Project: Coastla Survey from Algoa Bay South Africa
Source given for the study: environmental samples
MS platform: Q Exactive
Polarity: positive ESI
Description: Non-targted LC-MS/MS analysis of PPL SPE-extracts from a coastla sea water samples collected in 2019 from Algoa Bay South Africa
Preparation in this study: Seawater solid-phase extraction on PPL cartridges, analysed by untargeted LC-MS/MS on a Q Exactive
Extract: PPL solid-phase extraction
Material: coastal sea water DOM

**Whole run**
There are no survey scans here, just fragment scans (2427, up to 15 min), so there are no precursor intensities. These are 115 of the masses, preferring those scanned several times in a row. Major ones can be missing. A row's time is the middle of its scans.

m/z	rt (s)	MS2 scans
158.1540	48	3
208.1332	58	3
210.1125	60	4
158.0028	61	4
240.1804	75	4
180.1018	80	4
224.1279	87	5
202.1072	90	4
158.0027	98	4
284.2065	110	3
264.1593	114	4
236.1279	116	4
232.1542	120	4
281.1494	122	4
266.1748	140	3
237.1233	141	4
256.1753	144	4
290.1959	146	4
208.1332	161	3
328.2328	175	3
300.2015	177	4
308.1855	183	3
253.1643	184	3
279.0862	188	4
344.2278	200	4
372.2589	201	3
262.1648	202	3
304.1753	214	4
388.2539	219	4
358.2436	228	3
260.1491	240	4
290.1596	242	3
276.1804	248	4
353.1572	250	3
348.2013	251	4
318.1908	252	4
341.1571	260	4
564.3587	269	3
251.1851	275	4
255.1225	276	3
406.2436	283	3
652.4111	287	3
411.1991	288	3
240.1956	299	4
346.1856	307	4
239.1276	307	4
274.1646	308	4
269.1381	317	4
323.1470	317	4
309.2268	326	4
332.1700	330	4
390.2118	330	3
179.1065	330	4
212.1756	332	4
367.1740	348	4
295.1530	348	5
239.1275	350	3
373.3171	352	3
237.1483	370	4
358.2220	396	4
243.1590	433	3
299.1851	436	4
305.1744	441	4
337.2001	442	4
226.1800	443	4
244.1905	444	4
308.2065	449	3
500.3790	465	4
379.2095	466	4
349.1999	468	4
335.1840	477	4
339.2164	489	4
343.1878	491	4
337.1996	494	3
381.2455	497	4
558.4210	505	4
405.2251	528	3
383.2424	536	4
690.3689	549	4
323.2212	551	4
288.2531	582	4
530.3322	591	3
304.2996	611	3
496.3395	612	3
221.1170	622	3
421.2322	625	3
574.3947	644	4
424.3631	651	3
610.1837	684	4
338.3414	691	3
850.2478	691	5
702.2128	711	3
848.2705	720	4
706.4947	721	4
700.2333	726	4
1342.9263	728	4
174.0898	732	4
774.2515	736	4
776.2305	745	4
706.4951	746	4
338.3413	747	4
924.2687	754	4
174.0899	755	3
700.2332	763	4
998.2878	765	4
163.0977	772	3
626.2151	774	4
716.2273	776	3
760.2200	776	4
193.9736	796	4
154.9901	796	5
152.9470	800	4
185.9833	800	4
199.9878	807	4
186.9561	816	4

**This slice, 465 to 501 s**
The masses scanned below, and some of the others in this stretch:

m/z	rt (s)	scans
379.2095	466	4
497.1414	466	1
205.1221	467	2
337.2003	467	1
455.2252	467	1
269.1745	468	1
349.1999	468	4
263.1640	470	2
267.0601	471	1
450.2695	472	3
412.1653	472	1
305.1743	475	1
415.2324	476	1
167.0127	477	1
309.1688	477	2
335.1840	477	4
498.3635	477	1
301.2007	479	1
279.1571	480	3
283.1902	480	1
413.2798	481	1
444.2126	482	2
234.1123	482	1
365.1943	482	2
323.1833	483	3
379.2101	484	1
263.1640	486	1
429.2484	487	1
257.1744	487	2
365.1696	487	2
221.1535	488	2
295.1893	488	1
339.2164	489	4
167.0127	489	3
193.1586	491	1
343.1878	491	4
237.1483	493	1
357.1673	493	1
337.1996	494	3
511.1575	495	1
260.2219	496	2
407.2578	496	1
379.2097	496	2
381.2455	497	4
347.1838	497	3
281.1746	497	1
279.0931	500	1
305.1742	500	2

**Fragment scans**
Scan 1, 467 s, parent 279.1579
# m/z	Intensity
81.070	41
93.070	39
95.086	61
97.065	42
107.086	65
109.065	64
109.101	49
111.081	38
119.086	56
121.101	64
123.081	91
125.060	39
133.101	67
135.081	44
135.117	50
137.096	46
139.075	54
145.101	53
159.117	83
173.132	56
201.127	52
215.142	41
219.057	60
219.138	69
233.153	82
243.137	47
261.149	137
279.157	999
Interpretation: Neutral losses: H2O to 261.149, CH2O2 to 233.153, C2H4O2 to 219.138, C6H10O4 to 133.101. Fragments: 219.138 C14H19O2+, 159.117 C12H15+, 133.101 C10H13+, 109.065 C7H9O+, 107.086 C8H11+, 95.086 C7H11+. Ion formula probably C14H24NaO4+. (p = 0.74)

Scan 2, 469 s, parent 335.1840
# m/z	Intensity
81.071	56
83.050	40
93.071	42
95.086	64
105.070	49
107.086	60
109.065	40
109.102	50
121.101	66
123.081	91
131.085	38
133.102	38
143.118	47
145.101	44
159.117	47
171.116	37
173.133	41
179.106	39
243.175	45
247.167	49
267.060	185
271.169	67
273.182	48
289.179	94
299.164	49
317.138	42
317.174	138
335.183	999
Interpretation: Neutral losses: H2O to 317.174, 2 H2O to 299.164, CH2O2 to 289.179, CH2O2 + H2O to 271.169. Fragments with one fitting formula: 109.102 C8H13+, 107.086 C8H11+, 105.070 C8H9+, 95.086 C7H11+, 81.071 C6H9+. Formula: undetermined. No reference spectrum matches.

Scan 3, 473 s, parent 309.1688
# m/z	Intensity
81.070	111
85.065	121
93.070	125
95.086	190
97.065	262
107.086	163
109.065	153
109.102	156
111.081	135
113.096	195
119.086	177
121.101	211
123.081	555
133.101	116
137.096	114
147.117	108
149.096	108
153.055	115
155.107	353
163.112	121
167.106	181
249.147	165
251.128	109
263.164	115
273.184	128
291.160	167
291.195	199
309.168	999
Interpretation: Neutral losses: H2O to 291.160, CH2O2 to 263.164, C6H10O4 to 163.112, C6H10O5 to 147.117. Tentative formulas, best first: C17H25O5+ 0.88. If C17H25O5+: fragment formulas: 167.106 C10H15O2+, 155.107 C9H15O2+, 119.086 C9H11+, 113.096 C7H13O+, 97.065 C6H9O+, 95.086 C7H11+. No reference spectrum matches. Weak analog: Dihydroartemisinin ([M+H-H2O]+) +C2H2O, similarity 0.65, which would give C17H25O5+.

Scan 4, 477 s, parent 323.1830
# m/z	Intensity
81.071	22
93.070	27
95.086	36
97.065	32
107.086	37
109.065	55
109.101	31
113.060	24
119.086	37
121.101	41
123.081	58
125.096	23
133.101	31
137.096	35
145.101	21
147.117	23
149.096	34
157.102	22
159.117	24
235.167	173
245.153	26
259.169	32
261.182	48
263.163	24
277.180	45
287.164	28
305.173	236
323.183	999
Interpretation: Neutral losses: H2O to 305.173, CH2O2 to 277.180, C2H4O2 to 263.163. Ion formula probably C16H28NaO5+. (p = 0.73)

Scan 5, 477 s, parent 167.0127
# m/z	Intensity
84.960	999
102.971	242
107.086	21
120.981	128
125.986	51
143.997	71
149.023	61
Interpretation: Likely inorganic or metal-containing ion. (p = 0.80)

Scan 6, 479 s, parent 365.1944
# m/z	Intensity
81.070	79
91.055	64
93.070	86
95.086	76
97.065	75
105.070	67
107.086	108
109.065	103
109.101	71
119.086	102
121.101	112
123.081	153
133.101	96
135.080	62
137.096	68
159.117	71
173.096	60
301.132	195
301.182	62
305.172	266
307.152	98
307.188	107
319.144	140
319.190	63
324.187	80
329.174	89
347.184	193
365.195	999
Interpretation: Neutral losses: H2O to 347.184, 2 H2O to 329.174, CH2O2 to 319.190. Fragments: 347.184 C18H28NaO5+, 307.188 C16H28NaO4+, 107.086 C8H11+. Ion formula probably C18H30NaO6+. (p = 0.72)

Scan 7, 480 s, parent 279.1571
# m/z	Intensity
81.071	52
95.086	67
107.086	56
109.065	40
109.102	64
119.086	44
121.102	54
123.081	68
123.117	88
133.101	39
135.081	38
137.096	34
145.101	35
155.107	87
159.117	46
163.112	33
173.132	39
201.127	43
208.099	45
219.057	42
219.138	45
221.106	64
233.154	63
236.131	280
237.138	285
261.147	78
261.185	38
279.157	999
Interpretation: Neutral losses: H2O to 261.147, C2H4O2 to 219.138. Ion formula probably C14H24NaO4+. This ion alone may not settle the call. (p = 0.87)

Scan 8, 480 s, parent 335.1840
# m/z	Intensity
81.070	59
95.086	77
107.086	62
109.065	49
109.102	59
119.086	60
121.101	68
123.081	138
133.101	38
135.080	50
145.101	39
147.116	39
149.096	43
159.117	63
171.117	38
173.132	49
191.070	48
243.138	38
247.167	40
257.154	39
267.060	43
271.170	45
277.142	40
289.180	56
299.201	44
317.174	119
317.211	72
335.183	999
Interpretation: Neutral losses: H2O to 317.174, CH2O2 to 289.180, CH2O2 + H2O to 271.170, C6H10O5 to 173.132. Fragments with one fitting formula: 159.117 C12H15+, 119.086 C9H11+, 107.086 C8H11+, 95.086 C7H11+, 81.070 C6H9+. Formula: undetermined. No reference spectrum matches.

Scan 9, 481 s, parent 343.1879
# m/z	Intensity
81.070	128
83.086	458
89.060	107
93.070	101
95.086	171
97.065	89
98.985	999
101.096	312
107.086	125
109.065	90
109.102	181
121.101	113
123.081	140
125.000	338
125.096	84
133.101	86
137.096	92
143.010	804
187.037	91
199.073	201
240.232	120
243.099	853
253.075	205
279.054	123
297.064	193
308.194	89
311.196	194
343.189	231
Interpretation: Fragment formulas: 243.099 C8H20O6P+, 143.010 C2H8O5P+, 98.985 H4O4P+. Tentatively bis(2-butoxyethyl) 2-hydroxyethyl phosphate, CCCCOCCOP(=O)(OCCO)OCCOCCCC (C14H31O7P, [M+H]+). (p = 0.57). Likely class: Organic phosphoric acids and derivatives.
Candidates for C14H31O7P [M+H]+, with the chance of each:
  bis(2-butoxyethyl) 2-hydroxyethyl phosphate, CCCCOCCOP(=O)(OCCO)OCCOCCCC 0.57
  CCCCOCCOCCOP(=O)(O)OCCOCCCC (in silico) 0.05
  not listed 0.38

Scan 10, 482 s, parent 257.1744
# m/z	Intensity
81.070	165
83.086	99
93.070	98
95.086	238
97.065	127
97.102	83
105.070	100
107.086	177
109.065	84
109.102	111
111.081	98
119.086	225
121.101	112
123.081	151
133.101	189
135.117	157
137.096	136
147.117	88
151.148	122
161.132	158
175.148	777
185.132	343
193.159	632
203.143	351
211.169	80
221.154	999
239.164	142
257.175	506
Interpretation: Neutral losses: H2O to 239.164, 2 H2O to 221.154, 3 H2O to 203.143, CH2O2 + H2O to 193.159. Assigned product ions: 221.154 C14H21O2+, 175.148 C13H19+. C14H25O4+; most likely C14H24O4 as [M+H]+. No structure assigned. (p = 0.95)

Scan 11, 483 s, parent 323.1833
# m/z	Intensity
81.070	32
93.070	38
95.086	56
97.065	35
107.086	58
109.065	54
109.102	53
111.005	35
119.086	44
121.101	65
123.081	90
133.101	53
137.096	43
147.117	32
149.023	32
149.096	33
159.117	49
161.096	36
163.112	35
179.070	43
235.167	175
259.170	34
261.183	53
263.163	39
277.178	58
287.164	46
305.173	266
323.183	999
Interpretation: Neutral losses: H2O to 305.173, 2 H2O to 287.164, CH2O2 to 277.178, C2H4O2 to 263.163. Ion formula probably C16H28NaO5+. This scan alone may not settle the call. (p = 0.54)

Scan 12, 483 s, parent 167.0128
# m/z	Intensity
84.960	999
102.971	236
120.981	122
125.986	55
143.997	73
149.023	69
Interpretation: Likely inorganic or metal-containing ion. (p = 0.80)

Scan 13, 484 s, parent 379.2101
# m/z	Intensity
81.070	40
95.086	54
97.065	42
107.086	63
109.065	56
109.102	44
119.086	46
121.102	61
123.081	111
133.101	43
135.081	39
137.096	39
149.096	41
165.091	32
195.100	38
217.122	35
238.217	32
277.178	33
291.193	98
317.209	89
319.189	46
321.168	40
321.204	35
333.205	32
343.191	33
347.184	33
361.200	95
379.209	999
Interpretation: Neutral losses: H2O to 361.200, CH4O to 347.184, CH2O2 to 333.205, C2H4O2 to 319.189. Fragments with one fitting formula: 119.086 C9H11+, 109.102 C8H13+, 109.065 C7H9O+, 107.086 C8H11+, 95.086 C7H11+. Formula: undetermined. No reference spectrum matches.

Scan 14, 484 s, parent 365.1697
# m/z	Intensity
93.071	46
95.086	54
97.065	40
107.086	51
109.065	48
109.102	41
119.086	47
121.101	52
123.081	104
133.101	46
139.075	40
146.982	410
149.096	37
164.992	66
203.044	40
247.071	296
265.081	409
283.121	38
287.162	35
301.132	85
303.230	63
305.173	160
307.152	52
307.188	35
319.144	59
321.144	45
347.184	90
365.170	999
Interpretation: Elutes with scan 9, and together they fit one molecule, C14H31O7P, as [M+H]+ there and [M+Na]+ here. Fragments: 265.081 C8H19NaO6P+, 247.071 C8H17NaO5P+, 146.982 C2H5NaO4P+. Tentatively bis(2-butoxyethyl) 2-hydroxyethyl phosphate, CCCCOCCOP(=O)(OCCO)OCCOCCCC (C14H31O7P, [M+Na]+). (p = 0.67). Likely class: Organic phosphoric acids and derivatives.
Candidates for C14H31O7P [M+Na]+, with the chance of each:
  bis(2-butoxyethyl) 2-hydroxyethyl phosphate, CCCCOCCOP(=O)(OCCO)OCCOCCCC 0.67
  not listed 0.33

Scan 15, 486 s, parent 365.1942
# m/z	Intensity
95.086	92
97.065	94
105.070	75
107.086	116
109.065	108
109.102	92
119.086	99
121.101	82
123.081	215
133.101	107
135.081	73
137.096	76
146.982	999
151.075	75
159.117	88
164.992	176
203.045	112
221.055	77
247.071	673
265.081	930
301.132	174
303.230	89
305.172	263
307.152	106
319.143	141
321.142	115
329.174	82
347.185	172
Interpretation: Neutral losses: H2O to 347.185. Ion formula probably C20H29O6+. This scan alone may not settle the call.

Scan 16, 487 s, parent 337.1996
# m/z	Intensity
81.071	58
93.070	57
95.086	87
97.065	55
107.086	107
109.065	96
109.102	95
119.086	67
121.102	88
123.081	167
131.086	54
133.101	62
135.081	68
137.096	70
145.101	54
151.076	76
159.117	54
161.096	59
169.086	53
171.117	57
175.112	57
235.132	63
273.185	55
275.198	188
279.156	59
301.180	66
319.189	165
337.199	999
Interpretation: Neutral losses: H2O to 319.189, 2 H2O to 301.180, CH2O2 + H2O to 273.185. Fragments with one fitting formula: 137.096 C9H13O+, 109.102 C8H13+, 109.065 C7H9O+, 107.086 C8H11+, 95.086 C7H11+. Formula: undetermined. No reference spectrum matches.

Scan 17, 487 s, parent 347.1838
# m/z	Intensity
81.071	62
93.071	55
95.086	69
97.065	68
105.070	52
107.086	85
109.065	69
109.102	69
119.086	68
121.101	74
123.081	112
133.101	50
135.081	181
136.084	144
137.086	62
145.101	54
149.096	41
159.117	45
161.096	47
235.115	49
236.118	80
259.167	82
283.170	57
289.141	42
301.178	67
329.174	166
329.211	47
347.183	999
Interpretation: Neutral losses: H2O to 329.174, CH2O2 to 301.178. Fragments with one fitting formula: 135.081 C9H11O+, 109.102 C8H13+, 109.065 C7H9O+, 107.086 C8H11+, 95.086 C7H11+. Formula: undetermined. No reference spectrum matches.

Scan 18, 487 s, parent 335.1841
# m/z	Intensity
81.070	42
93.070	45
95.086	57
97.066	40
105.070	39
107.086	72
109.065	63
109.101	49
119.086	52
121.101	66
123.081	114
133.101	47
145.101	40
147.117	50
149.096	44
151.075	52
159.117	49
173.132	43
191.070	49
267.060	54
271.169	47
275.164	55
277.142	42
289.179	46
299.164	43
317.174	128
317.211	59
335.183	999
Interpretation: Neutral losses: H2O to 317.174, CH2O2 to 289.179, C2H4O2 to 275.164, CH2O2 + H2O to 271.169. Fragment formulas: 317.174 C17H26NaO4+, 109.065 C7H9O+, 107.086 C8H11+. Ion formula probably C17H28NaO5+. (p = 0.72)

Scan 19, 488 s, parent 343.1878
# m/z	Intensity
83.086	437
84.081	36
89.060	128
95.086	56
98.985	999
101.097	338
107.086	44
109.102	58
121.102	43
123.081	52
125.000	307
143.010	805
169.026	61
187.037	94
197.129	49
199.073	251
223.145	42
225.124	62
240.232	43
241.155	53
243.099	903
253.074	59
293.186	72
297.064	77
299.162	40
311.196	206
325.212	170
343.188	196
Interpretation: Peaks explained: 243.099 C8H20O6P+, 143.010 C2H8O5P+, 98.985 H4O4P+. Tentatively bis(2-butoxyethyl) 2-hydroxyethyl phosphate, CCCCOCCOP(=O)(OCCO)OCCOCCCC (C14H31O7P, [M+H]+). (p = 0.61).
Candidates for C14H31O7P [M+H]+, with the chance of each:
  bis(2-butoxyethyl) 2-hydroxyethyl phosphate, CCCCOCCOP(=O)(OCCO)OCCOCCCC 0.61
  CCCCOCCOCCOP(=O)(O)OCCOCCCC (in silico) 0.05
  not listed 0.34

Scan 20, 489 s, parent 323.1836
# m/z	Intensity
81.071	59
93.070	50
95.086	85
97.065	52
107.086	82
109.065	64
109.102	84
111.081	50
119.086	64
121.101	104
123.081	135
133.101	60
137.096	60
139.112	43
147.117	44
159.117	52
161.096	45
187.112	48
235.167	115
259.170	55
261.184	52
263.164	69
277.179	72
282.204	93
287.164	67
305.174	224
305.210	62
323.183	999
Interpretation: Neutral losses: H2O to 305.174, 2 H2O to 287.164, CH2O2 to 277.179, C2H4O2 to 263.164. Fragments with one fitting formula: 119.086 C9H11+, 109.102 C8H13+, 109.065 C7H9O+, 107.086 C8H11+, 95.086 C7H11+. Formula: undetermined. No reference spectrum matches.

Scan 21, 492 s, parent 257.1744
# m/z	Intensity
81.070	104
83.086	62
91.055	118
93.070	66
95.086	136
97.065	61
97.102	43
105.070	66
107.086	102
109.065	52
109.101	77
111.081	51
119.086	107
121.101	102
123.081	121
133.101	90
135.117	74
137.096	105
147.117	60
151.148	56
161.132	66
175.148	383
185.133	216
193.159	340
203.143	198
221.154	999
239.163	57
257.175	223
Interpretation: Neutral losses: 2 H2O to 221.154, 3 H2O to 203.143, CH2O2 + H2O to 193.159. Fragments: 221.154 C14H21O2+, 193.159 C13H21O+, 175.148 C13H19+. C14H25O4+; most likely C14H24O4 as [M+H]+. No structure assigned. (p = 0.95)

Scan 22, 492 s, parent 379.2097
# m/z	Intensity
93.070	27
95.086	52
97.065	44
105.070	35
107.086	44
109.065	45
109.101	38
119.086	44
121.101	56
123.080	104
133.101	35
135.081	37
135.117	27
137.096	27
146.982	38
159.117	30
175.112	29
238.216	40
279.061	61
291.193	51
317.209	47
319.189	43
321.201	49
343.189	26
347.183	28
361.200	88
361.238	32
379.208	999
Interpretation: Neutral losses: H2O to 361.200, 2 H2O to 343.189, C2H4O2 to 319.189. Fragments with one fitting formula: 119.086 C9H11+, 109.065 C7H9O+, 107.086 C8H11+, 97.065 C6H9O+, 95.086 C7H11+. Formula: undetermined. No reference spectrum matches.

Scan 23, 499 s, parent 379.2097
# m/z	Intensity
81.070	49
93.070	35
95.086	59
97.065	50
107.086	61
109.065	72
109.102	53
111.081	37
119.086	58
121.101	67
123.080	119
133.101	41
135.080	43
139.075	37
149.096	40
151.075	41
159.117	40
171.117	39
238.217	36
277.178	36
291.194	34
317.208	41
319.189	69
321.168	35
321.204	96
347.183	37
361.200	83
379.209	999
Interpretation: Neutral losses: H2O to 361.200, C2H4O2 to 319.189. Fragments with one fitting formula: 119.086 C9H11+, 109.102 C8H13+, 109.065 C7H9O+, 107.086 C8H11+, 95.086 C7H11+. Tentative formulas, best first: C19H32NaO6+ 0.22. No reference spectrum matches.

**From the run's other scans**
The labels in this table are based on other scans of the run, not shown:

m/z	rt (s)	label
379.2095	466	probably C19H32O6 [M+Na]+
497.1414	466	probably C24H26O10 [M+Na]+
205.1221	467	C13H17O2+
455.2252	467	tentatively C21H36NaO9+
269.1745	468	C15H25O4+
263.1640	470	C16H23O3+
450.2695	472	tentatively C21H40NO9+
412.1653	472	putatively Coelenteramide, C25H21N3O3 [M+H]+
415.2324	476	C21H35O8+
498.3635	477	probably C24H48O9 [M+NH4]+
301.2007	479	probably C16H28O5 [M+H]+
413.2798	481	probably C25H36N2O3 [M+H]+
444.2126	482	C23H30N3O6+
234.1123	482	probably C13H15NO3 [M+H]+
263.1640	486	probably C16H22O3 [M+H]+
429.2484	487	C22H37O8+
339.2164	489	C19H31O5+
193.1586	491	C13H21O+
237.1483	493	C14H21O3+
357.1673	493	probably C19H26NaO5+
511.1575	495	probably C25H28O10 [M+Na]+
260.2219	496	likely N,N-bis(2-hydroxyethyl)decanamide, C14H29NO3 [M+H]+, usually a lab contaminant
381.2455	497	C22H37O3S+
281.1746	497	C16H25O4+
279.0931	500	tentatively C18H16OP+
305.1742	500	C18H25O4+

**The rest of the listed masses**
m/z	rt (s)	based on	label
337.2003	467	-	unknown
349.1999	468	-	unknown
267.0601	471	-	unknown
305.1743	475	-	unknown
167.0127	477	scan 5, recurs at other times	probably an inorganic or metal-containing ion (perhaps background, or a peak's tail)
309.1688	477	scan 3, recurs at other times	unknown (perhaps background, or a peak's tail)
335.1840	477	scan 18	tentatively C17H28NaO5+
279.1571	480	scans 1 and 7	tentatively C14H24NaO4+
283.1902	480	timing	probably [M+H-H2O]+ of the molecule that gives 301.2007 (C16H28O5)
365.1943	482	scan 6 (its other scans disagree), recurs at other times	tentatively C18H30NaO6+ (perhaps background, or a peak's tail)
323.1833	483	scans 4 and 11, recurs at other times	tentatively C16H28NaO5+ (perhaps background, or a peak's tail)
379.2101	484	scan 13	unknown
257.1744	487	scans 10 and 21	probably C14H24O4 [M+H]+
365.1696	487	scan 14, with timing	probably [M+Na]+ of the molecule that gives 343.1878 (tentatively bis(2-butoxyethyl) 2-hydroxyethyl phosphate), usually a lab contaminant
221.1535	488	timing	probably [M+H-2H2O]+ of the molecule that gives 257.1744 (C14H24O4)
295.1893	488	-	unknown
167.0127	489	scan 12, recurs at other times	probably an inorganic or metal-containing ion (perhaps background, or a peak's tail)
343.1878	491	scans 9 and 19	tentatively bis(2-butoxyethyl) 2-hydroxyethyl phosphate, C14H31O7P [M+H]+, usually a lab contaminant
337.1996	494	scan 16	unknown
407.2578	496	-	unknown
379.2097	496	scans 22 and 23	unknown
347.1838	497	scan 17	unknown

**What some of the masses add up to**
- At 479 s, 2 masses probably come from one molecule, C16H28O5: 301.2007 [M+H]+ and 283.1902 [M+H-H2O]+.
- At 487 s, 2 masses probably come from one molecule, C14H24O4: 257.1744 [M+H]+ and 221.1535 [M+H-2H2O]+.
- At 491 s, 2 masses probably come from one molecule, tentatively bis(2-butoxyethyl) 2-hydroxyethyl phosphate (C14H31O7P), usually a lab contaminant: 343.1878 [M+H]+ and 365.1696 [M+Na]+.